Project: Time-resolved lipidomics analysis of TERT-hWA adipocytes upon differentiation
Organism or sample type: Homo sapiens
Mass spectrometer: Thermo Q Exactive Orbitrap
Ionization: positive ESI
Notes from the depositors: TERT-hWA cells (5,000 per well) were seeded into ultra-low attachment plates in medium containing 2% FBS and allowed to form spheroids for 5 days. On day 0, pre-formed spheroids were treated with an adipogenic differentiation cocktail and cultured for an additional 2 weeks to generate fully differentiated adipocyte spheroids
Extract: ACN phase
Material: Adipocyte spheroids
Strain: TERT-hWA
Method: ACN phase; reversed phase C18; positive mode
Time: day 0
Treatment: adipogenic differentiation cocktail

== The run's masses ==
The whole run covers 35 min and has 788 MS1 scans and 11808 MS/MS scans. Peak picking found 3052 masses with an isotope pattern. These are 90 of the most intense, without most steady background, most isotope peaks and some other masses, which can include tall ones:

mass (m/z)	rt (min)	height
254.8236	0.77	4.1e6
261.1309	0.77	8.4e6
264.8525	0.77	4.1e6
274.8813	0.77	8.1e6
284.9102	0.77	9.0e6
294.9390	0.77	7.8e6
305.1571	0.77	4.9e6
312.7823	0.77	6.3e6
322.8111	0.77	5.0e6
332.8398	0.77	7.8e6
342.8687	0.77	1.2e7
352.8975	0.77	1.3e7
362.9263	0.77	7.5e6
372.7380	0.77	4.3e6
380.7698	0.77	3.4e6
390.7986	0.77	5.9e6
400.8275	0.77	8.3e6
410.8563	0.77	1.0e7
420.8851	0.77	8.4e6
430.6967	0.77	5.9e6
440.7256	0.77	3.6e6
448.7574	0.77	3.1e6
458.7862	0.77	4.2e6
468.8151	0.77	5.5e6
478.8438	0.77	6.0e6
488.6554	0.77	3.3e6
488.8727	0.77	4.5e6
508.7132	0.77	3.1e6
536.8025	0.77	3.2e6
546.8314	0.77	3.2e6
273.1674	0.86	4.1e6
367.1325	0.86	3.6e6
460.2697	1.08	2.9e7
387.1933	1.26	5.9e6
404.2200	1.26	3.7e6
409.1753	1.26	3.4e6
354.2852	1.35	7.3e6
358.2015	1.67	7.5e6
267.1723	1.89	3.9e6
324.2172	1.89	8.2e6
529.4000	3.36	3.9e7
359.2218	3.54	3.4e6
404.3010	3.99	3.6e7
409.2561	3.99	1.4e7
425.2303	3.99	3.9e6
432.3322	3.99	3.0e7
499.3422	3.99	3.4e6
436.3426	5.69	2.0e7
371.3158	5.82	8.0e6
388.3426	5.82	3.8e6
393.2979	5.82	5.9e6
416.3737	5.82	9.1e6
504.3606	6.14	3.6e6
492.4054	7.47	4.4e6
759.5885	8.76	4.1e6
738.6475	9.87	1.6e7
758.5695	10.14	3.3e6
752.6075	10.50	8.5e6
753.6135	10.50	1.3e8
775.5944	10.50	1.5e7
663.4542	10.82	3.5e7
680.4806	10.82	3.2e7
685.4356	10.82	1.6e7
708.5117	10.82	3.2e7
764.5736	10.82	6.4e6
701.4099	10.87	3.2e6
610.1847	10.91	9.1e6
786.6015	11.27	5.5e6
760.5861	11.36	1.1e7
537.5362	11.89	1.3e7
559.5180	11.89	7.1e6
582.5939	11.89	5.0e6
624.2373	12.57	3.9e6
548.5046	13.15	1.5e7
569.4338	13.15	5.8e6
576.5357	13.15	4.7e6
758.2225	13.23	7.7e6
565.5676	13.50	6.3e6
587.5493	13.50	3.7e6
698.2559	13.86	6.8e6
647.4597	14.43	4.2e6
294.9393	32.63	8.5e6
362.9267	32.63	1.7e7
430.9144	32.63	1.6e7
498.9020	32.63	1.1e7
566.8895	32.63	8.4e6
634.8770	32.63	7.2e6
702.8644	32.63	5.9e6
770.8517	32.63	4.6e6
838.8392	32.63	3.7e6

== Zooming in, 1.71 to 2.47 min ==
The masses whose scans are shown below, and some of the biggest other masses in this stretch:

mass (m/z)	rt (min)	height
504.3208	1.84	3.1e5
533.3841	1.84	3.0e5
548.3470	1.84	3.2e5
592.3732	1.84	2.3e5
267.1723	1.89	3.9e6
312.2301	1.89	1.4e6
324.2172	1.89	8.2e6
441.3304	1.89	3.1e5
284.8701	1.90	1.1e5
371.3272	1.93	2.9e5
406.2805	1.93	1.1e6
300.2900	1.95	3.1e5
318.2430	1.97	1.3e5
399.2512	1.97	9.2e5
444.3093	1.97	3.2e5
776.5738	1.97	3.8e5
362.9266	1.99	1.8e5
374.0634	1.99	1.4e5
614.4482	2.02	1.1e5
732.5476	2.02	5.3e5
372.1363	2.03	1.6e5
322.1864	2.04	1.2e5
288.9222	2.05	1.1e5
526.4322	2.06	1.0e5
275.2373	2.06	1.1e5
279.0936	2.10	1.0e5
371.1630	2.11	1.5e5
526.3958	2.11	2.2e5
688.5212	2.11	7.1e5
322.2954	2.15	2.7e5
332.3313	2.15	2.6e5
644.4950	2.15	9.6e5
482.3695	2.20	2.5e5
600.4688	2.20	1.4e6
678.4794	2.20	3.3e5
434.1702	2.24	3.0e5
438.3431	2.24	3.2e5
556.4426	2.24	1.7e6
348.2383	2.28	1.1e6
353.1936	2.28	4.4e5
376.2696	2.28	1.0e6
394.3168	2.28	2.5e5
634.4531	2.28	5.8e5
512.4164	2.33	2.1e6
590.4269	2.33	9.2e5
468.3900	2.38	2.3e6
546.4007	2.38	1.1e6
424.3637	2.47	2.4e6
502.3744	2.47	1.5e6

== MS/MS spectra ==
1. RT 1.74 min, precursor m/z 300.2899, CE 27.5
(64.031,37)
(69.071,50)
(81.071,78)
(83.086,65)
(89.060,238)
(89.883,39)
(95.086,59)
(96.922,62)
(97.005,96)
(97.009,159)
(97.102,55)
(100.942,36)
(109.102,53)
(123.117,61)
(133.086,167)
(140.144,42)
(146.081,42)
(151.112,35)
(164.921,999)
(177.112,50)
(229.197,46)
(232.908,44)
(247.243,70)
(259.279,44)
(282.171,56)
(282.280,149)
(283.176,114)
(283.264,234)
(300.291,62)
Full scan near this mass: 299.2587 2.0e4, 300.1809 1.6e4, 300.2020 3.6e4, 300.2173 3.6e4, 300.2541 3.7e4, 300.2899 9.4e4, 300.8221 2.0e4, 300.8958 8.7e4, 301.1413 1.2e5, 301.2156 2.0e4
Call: Ion formula probably C18H38NO2+. Much of the strong signal is not assigned to this ion. The spectrum may be mixed.

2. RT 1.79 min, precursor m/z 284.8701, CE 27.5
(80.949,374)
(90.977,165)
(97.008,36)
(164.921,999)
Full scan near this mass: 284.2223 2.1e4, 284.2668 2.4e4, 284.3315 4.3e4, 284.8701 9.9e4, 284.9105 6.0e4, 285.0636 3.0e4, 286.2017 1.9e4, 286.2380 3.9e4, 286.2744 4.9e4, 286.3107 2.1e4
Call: Reads as inorganic or metal-containing ion. Confidence 0.80. The spectrum may be mixed.

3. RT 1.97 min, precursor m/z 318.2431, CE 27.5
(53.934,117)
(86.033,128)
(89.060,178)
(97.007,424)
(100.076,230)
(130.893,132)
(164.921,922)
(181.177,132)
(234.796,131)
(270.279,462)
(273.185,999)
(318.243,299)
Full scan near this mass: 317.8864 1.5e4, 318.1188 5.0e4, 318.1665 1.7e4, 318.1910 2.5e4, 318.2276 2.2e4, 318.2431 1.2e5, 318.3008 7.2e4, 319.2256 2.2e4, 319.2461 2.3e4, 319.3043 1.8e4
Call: Ion formula probably C20H32NO2+. A better scan would help confirm this. The spectrum may be mixed.

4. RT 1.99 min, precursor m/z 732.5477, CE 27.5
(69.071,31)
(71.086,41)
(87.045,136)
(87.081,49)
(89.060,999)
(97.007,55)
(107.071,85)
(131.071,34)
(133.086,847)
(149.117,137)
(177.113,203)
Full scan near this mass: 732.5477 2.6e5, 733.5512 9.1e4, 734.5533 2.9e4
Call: Tentatively CCCCCCCCCCCCOCCOCCOCCOCCOCCOCCOCCOCCOCCOCCOCCOCCO or a related isomer (C36H74O13, [M+NH4]+). Confidence 0.50. Class: Organooxygen compounds.
Annotated peaks:
  177.113 C8H17O4+
  149.117 C7H17O3+
  133.086 C6H13O3+
  107.071 C4H11O3+
  89.060 C4H9O2+
  87.081 C5H11O+
  87.045 C4H7O2+
  71.086 C5H11+

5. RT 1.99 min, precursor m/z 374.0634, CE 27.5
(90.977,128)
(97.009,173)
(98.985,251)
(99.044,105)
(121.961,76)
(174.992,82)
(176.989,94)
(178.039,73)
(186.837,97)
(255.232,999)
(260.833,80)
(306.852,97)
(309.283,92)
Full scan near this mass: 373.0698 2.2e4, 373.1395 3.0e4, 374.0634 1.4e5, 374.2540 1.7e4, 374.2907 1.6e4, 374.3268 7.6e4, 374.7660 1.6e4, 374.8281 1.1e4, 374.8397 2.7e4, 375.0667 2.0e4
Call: Reads as inorganic or metal-containing ion. A better scan would help confirm this. Confidence 0.78.

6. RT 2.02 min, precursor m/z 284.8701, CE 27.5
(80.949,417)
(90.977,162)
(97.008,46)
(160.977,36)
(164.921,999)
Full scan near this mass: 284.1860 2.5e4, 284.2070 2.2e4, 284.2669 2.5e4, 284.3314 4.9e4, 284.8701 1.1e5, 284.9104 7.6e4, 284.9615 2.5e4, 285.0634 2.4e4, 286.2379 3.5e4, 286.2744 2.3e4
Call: Reads as inorganic or metal-containing ion. Confidence 0.80. The spectrum may be mixed.

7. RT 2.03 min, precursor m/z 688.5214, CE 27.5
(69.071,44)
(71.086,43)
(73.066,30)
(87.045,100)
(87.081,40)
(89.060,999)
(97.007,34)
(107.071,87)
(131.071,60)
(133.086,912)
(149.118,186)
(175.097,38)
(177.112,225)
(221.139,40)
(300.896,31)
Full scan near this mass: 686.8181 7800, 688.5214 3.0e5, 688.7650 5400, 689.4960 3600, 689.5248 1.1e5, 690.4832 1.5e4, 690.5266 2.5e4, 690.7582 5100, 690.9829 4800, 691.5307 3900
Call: C34H74NO12+; most likely C34H70O12 as [M+NH4]+. No structure assigned. Confidence 0.85. Class: Organooxygen compounds.
Annotated peaks:
  177.112 C8H17O4+
  149.118 C7H17O3+
  133.086 C6H13O3+
  131.071 C6H11O3+
  107.071 C4H11O3+
  89.060 C4H9O2+
  87.081 C5H11O+
  87.045 C4H7O2+
  71.086 C5H11+
  69.071 C5H9+
Chance of each structure for C34H70O12 [M+NH4]+:
  36% CCCCCCCCCCCCOCCOCCOCCOCCOCCOCCOCCOCCOCCOCCOCCO
  4% CCCCCCCCCCC(C)OCCOCCOCCOCCOCCOCCOCCOCCOCCOCCOCCO (in silico)
  60% something else

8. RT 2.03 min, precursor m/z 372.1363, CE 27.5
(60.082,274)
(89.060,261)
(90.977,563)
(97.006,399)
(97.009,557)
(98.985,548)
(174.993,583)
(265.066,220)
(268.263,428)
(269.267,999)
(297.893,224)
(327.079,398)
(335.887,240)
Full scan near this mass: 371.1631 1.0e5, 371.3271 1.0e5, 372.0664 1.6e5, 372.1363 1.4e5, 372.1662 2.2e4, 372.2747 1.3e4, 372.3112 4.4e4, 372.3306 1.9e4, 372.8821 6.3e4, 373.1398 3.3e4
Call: Losses from the precursor: C2H7N to 327.079. By mass alone: 89.060 C4H9O2+. The spectrum may be mixed.

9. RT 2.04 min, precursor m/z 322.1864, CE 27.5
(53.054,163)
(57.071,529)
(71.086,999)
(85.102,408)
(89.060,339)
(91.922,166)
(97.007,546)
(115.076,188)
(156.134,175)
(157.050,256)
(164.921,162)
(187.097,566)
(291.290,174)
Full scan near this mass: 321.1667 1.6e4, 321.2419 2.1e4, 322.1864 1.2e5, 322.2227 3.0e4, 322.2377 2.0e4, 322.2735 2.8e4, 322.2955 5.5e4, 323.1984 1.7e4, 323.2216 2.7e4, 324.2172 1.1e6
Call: Ion formula probably C14H28NO7+. The call may need more than this one scan. Confidence 0.82. The spectrum may be mixed.
Annotated peaks:
  187.097 C9H15O4+ (loss of C5H13NO3)
  157.050 C7H9O4+
  115.076 C6H11O2+
  89.060 C4H9O2+
  85.102 C6H13+
  71.086 C5H11+
  57.071 C4H9+

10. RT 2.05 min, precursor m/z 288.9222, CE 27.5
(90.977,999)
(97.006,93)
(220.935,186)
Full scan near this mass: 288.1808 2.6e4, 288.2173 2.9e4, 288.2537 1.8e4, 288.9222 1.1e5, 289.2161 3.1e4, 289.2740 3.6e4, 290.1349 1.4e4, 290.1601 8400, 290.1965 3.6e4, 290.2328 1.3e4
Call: Reads as inorganic or metal-containing ion. A better scan would help confirm this. Confidence 0.78.

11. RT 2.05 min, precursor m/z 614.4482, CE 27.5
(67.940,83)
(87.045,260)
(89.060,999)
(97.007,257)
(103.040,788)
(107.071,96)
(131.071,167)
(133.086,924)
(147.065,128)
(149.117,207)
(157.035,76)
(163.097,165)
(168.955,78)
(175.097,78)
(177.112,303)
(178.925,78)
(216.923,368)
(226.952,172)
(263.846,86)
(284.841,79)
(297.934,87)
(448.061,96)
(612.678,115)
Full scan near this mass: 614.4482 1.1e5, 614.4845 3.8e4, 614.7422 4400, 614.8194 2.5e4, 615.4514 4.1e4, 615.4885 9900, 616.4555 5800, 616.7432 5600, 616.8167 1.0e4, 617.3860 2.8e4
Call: C30H64NO11+; most likely C30H60O11 as [M+NH4]+. No structure assigned. Confidence 0.87. Class: Carboxylic acids and derivatives.
Annotated peaks:
  177.112 C8H17O4+
  175.097 C8H15O4+
  163.097 C7H15O4+
  149.117 C7H17O3+
  147.065 C6H11O4+
  133.086 C6H13O3+
  131.071 C6H11O3+
  107.071 C4H11O3+
  103.040 C4H7O3+
  89.060 C4H9O2+
  87.045 C4H7O2+
Chance of each structure for C30H60O11 [M+NH4]+:
  24% CCCCCCCCCCCCOCCOCCOCCOCCOCCOCCOCCOCCOCC(=O)O
  19% CCCCCCCCOCCOCCOCCOCCOCCOCCOCCOCCOCC(=O)OC(C)(C)C
  57% something else

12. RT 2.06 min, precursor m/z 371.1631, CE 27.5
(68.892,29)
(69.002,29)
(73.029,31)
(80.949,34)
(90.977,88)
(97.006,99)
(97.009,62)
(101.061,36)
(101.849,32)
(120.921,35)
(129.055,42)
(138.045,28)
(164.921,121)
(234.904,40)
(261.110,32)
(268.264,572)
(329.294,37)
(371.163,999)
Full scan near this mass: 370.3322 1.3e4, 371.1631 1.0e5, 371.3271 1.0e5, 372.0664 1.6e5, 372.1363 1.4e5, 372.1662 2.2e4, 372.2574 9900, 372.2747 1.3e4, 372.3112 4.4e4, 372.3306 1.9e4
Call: By mass alone: 129.055 C6H9O3+, 73.029 C3H5O2+. The spectrum may be mixed.

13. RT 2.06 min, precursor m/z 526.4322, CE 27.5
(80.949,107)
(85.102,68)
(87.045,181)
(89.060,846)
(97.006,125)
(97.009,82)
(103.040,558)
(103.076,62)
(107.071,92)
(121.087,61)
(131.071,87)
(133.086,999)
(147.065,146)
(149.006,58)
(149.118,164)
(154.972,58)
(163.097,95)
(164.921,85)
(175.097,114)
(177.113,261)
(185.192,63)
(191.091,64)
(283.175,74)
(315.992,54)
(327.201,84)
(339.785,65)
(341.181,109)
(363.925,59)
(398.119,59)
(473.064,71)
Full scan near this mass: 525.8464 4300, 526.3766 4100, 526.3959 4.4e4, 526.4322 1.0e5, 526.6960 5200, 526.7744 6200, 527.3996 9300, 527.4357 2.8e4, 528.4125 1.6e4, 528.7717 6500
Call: Tentatively CCCCCCCCCCCCCOCCOCCOCCOCCOCCOCCOCCO or a related isomer (C27H56O8, [M+NH4]+). Confidence 0.52.
Annotated peaks:
  283.175 C12H27O7+
  191.091 C8H15O5+
  175.097 C8H15O4+
  163.097 C7H15O4+
  149.118 C7H17O3+
  147.065 C6H11O4+
  131.071 C6H11O3+
  121.087 C5H13O3+
  107.071 C4H11O3+
  103.076 C5H11O2+
  103.040 C4H7O3+
  87.045 C4H7O2+
  85.102 C6H13+

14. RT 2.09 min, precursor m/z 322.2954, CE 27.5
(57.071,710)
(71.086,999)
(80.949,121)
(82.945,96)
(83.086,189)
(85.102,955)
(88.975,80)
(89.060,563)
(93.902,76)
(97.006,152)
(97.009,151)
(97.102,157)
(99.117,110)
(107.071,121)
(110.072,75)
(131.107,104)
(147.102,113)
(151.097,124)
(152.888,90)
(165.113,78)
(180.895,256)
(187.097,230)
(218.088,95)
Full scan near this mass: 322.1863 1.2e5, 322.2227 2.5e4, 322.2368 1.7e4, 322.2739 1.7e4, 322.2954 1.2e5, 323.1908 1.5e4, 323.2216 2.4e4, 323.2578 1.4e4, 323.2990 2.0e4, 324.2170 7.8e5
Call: C17H40NO4+; most likely C17H36O4 as [M+NH4]+. No structure assigned. Confidence 0.82. The spectrum may be mixed.
Annotated peaks:
  165.113 C7H17O4+ (loss of C10H23N)
  151.097 C6H15O4+ (loss of C11H25N)
  147.102 C7H15O3+
  131.107 C7H15O2+
  107.071 C4H11O3+
  99.117 C7H15+
  97.102 C7H13+
  85.102 C6H13+
  83.086 C6H11+
  71.086 C5H11+
  57.071 C4H9+
Chance of each structure for C17H36O4 [M+NH4]+:
  24% 2-[2-(2-undecoxyethoxy)ethoxy]ethanol, CCCCCCCCCCCOCCOCCOCCO
  9% 2-[2-[2-(4-methyldecoxy)ethoxy]ethoxy]ethanol, CCCCCCC(C)CCCOCCOCCOCCO
  5% 2-[2-[2-(8-methyldecoxy)ethoxy]ethoxy]ethanol, CCC(C)CCCCCCCOCCOCCOCCO
  4% 2-[2-[2-(3-methyldecoxy)ethoxy]ethoxy]ethanol, CCCCCCCC(C)CCOCCOCCOCCO
  58% something else

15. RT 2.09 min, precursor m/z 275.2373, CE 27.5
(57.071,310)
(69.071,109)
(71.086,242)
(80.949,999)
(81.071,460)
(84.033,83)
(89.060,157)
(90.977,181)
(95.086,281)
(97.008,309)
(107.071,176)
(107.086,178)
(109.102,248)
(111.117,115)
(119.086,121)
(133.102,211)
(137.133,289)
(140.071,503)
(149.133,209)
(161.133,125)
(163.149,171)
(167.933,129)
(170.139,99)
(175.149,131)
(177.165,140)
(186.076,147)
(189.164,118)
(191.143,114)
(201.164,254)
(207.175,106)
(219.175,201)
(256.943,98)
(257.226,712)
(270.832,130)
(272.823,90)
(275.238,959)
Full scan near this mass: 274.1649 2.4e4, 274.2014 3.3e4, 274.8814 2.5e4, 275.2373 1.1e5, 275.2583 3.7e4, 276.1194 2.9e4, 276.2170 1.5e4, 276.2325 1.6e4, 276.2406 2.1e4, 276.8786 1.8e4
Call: The ion is C19H31O+. Confidence 0.99.
Annotated peaks:
  275.238 C19H31O+ (precursor)
  257.226 C19H29+ (loss of H2O)
  219.175 C15H23O+ (loss of C4H8)
  207.175 C14H23O+ (loss of C5H8)
  201.164 C15H21+ (loss of C4H10O)
  191.143 C13H19O+ (loss of C6H12)
  189.164 C14H21+ (loss of C5H10O)
  177.165 C13H21+ (loss of C6H10O)
  175.149 C13H19+ (loss of C6H12O)
  163.149 C12H19+ (loss of C7H12O)
  161.133 C12H17+ (loss of C7H14O)
  149.133 C11H17+ (loss of C8H14O)
  137.133 C10H17+ (loss of C9H14O)
  133.102 C10H13+ (loss of C9H18O)
  119.086 C9H11+ (loss of C10H20O)
  111.117 C8H15+ (loss of C11H16O)
  109.102 C8H13+ (loss of C11H18O)
  107.086 C8H11+ (loss of C11H20O)
  95.086 C7H11+ (loss of C12H20O)
  81.071 C6H9+ (loss of C13H22O)
  71.086 C5H11+
  69.071 C5H9+
  57.071 C4H9+

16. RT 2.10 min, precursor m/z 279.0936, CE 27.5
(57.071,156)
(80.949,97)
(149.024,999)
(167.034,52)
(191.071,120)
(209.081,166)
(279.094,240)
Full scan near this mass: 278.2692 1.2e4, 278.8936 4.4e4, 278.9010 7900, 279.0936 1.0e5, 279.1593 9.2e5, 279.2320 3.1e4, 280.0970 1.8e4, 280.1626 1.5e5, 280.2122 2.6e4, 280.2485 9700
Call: Ion formula probably C18H16OP+. The call may need more than this one scan. Much of the strong signal is not assigned to this ion. The spectrum may be mixed.

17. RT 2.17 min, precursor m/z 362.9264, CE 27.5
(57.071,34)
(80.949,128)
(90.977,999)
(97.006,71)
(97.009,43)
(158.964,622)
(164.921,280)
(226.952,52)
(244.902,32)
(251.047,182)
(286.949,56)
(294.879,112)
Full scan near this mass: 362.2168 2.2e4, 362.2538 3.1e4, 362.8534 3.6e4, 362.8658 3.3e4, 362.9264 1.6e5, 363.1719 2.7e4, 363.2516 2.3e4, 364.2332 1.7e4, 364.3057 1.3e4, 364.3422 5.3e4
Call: Reads as salt cluster ion. Confidence 0.94.

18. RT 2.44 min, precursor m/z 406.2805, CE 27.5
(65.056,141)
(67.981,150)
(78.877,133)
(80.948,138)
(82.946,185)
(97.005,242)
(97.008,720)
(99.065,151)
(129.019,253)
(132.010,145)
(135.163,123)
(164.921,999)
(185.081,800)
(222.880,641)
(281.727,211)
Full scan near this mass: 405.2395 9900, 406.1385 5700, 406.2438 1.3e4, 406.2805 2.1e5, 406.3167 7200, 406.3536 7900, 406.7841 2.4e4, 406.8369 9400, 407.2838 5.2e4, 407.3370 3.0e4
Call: Ion formula probably C20H40NO7+. Much of the strong signal is not assigned to this ion.

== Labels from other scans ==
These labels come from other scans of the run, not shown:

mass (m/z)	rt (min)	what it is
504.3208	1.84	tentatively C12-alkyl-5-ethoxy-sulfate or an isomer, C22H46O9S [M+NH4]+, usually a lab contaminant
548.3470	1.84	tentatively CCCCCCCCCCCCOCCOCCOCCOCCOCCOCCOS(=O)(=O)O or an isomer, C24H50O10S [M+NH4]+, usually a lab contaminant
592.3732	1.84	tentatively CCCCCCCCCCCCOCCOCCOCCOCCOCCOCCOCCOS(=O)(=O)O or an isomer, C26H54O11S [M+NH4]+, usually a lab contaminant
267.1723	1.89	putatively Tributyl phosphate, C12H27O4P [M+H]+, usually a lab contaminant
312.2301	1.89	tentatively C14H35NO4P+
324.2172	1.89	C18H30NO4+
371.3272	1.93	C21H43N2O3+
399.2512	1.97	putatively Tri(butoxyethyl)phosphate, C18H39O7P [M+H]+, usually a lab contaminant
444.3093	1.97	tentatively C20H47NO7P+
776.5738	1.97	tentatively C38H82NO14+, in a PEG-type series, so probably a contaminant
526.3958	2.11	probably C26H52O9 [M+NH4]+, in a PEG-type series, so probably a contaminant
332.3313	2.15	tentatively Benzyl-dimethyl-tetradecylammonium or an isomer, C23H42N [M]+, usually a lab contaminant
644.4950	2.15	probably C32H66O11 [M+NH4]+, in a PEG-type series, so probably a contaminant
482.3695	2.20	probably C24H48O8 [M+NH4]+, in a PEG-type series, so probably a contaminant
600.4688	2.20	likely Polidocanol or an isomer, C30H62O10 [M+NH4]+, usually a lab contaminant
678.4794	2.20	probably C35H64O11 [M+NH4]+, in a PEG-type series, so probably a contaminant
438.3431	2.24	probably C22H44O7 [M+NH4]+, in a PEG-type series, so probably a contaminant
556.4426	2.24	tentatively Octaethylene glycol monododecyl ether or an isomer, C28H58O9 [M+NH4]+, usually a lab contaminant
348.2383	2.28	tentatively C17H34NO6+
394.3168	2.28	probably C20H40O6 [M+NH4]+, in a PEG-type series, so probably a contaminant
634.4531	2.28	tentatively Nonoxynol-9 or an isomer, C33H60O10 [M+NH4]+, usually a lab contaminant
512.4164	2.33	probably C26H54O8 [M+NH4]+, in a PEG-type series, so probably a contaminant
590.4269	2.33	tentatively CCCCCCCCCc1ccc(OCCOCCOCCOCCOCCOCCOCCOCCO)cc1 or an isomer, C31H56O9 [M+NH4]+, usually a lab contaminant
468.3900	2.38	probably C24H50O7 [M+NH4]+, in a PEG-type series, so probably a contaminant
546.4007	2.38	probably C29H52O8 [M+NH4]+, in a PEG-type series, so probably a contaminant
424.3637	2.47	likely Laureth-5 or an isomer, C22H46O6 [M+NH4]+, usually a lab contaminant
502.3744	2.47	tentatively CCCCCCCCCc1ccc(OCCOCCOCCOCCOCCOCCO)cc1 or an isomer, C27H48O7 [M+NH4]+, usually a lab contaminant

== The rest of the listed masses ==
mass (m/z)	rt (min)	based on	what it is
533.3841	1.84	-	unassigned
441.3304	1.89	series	probably a PEG-type polymer or detergent, one of a series with steps of C2H4O
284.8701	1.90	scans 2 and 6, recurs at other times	probably an inorganic or metal-containing ion (perhaps background, or a peak's tail)
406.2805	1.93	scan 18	tentatively C20H40NO7+ (the spectrum may be mixed)
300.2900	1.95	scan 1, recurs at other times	tentatively C18H38NO2+ (the spectrum may be mixed) (perhaps background, or a peak's tail)
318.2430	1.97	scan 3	tentatively C20H32NO2+ (the spectrum may be mixed)
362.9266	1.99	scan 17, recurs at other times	probably a salt cluster ion (perhaps background, or a peak's tail)
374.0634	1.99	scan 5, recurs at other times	probably an inorganic or metal-containing ion (perhaps background, or a peak's tail)
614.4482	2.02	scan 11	probably C30H60O11 [M+NH4]+, in a PEG-type series, so probably a contaminant
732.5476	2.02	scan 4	tentatively CCCCCCCCCCCCOCCOCCOCCOCCOCCOCCOCCOCCOCCOCCOCCOCCO or an isomer, C36H74O13 [M+NH4]+, usually a lab contaminant
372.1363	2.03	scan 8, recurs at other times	unassigned (perhaps background, or a peak's tail)
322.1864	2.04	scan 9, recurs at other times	tentatively C14H28NO7+ (the spectrum may be mixed) (perhaps background, or a peak's tail)
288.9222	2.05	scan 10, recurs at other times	probably an inorganic or metal-containing ion (perhaps background, or a peak's tail)
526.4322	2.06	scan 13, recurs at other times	tentatively CCCCCCCCCCCCCOCCOCCOCCOCCOCCOCCOCCO or an isomer, C27H56O8 [M+NH4]+, usually a lab contaminant (perhaps background, or a peak's tail)
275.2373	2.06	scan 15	C19H31O+
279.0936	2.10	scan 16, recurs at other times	tentatively C18H16OP+ (the spectrum may be mixed) (perhaps background, or a peak's tail)
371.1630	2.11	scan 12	unassigned
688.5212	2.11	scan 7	probably C34H70O12 [M+NH4]+, in a PEG-type series, so probably a contaminant
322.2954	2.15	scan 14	probably C17H36O4 [M+NH4]+ (the spectrum may be mixed)
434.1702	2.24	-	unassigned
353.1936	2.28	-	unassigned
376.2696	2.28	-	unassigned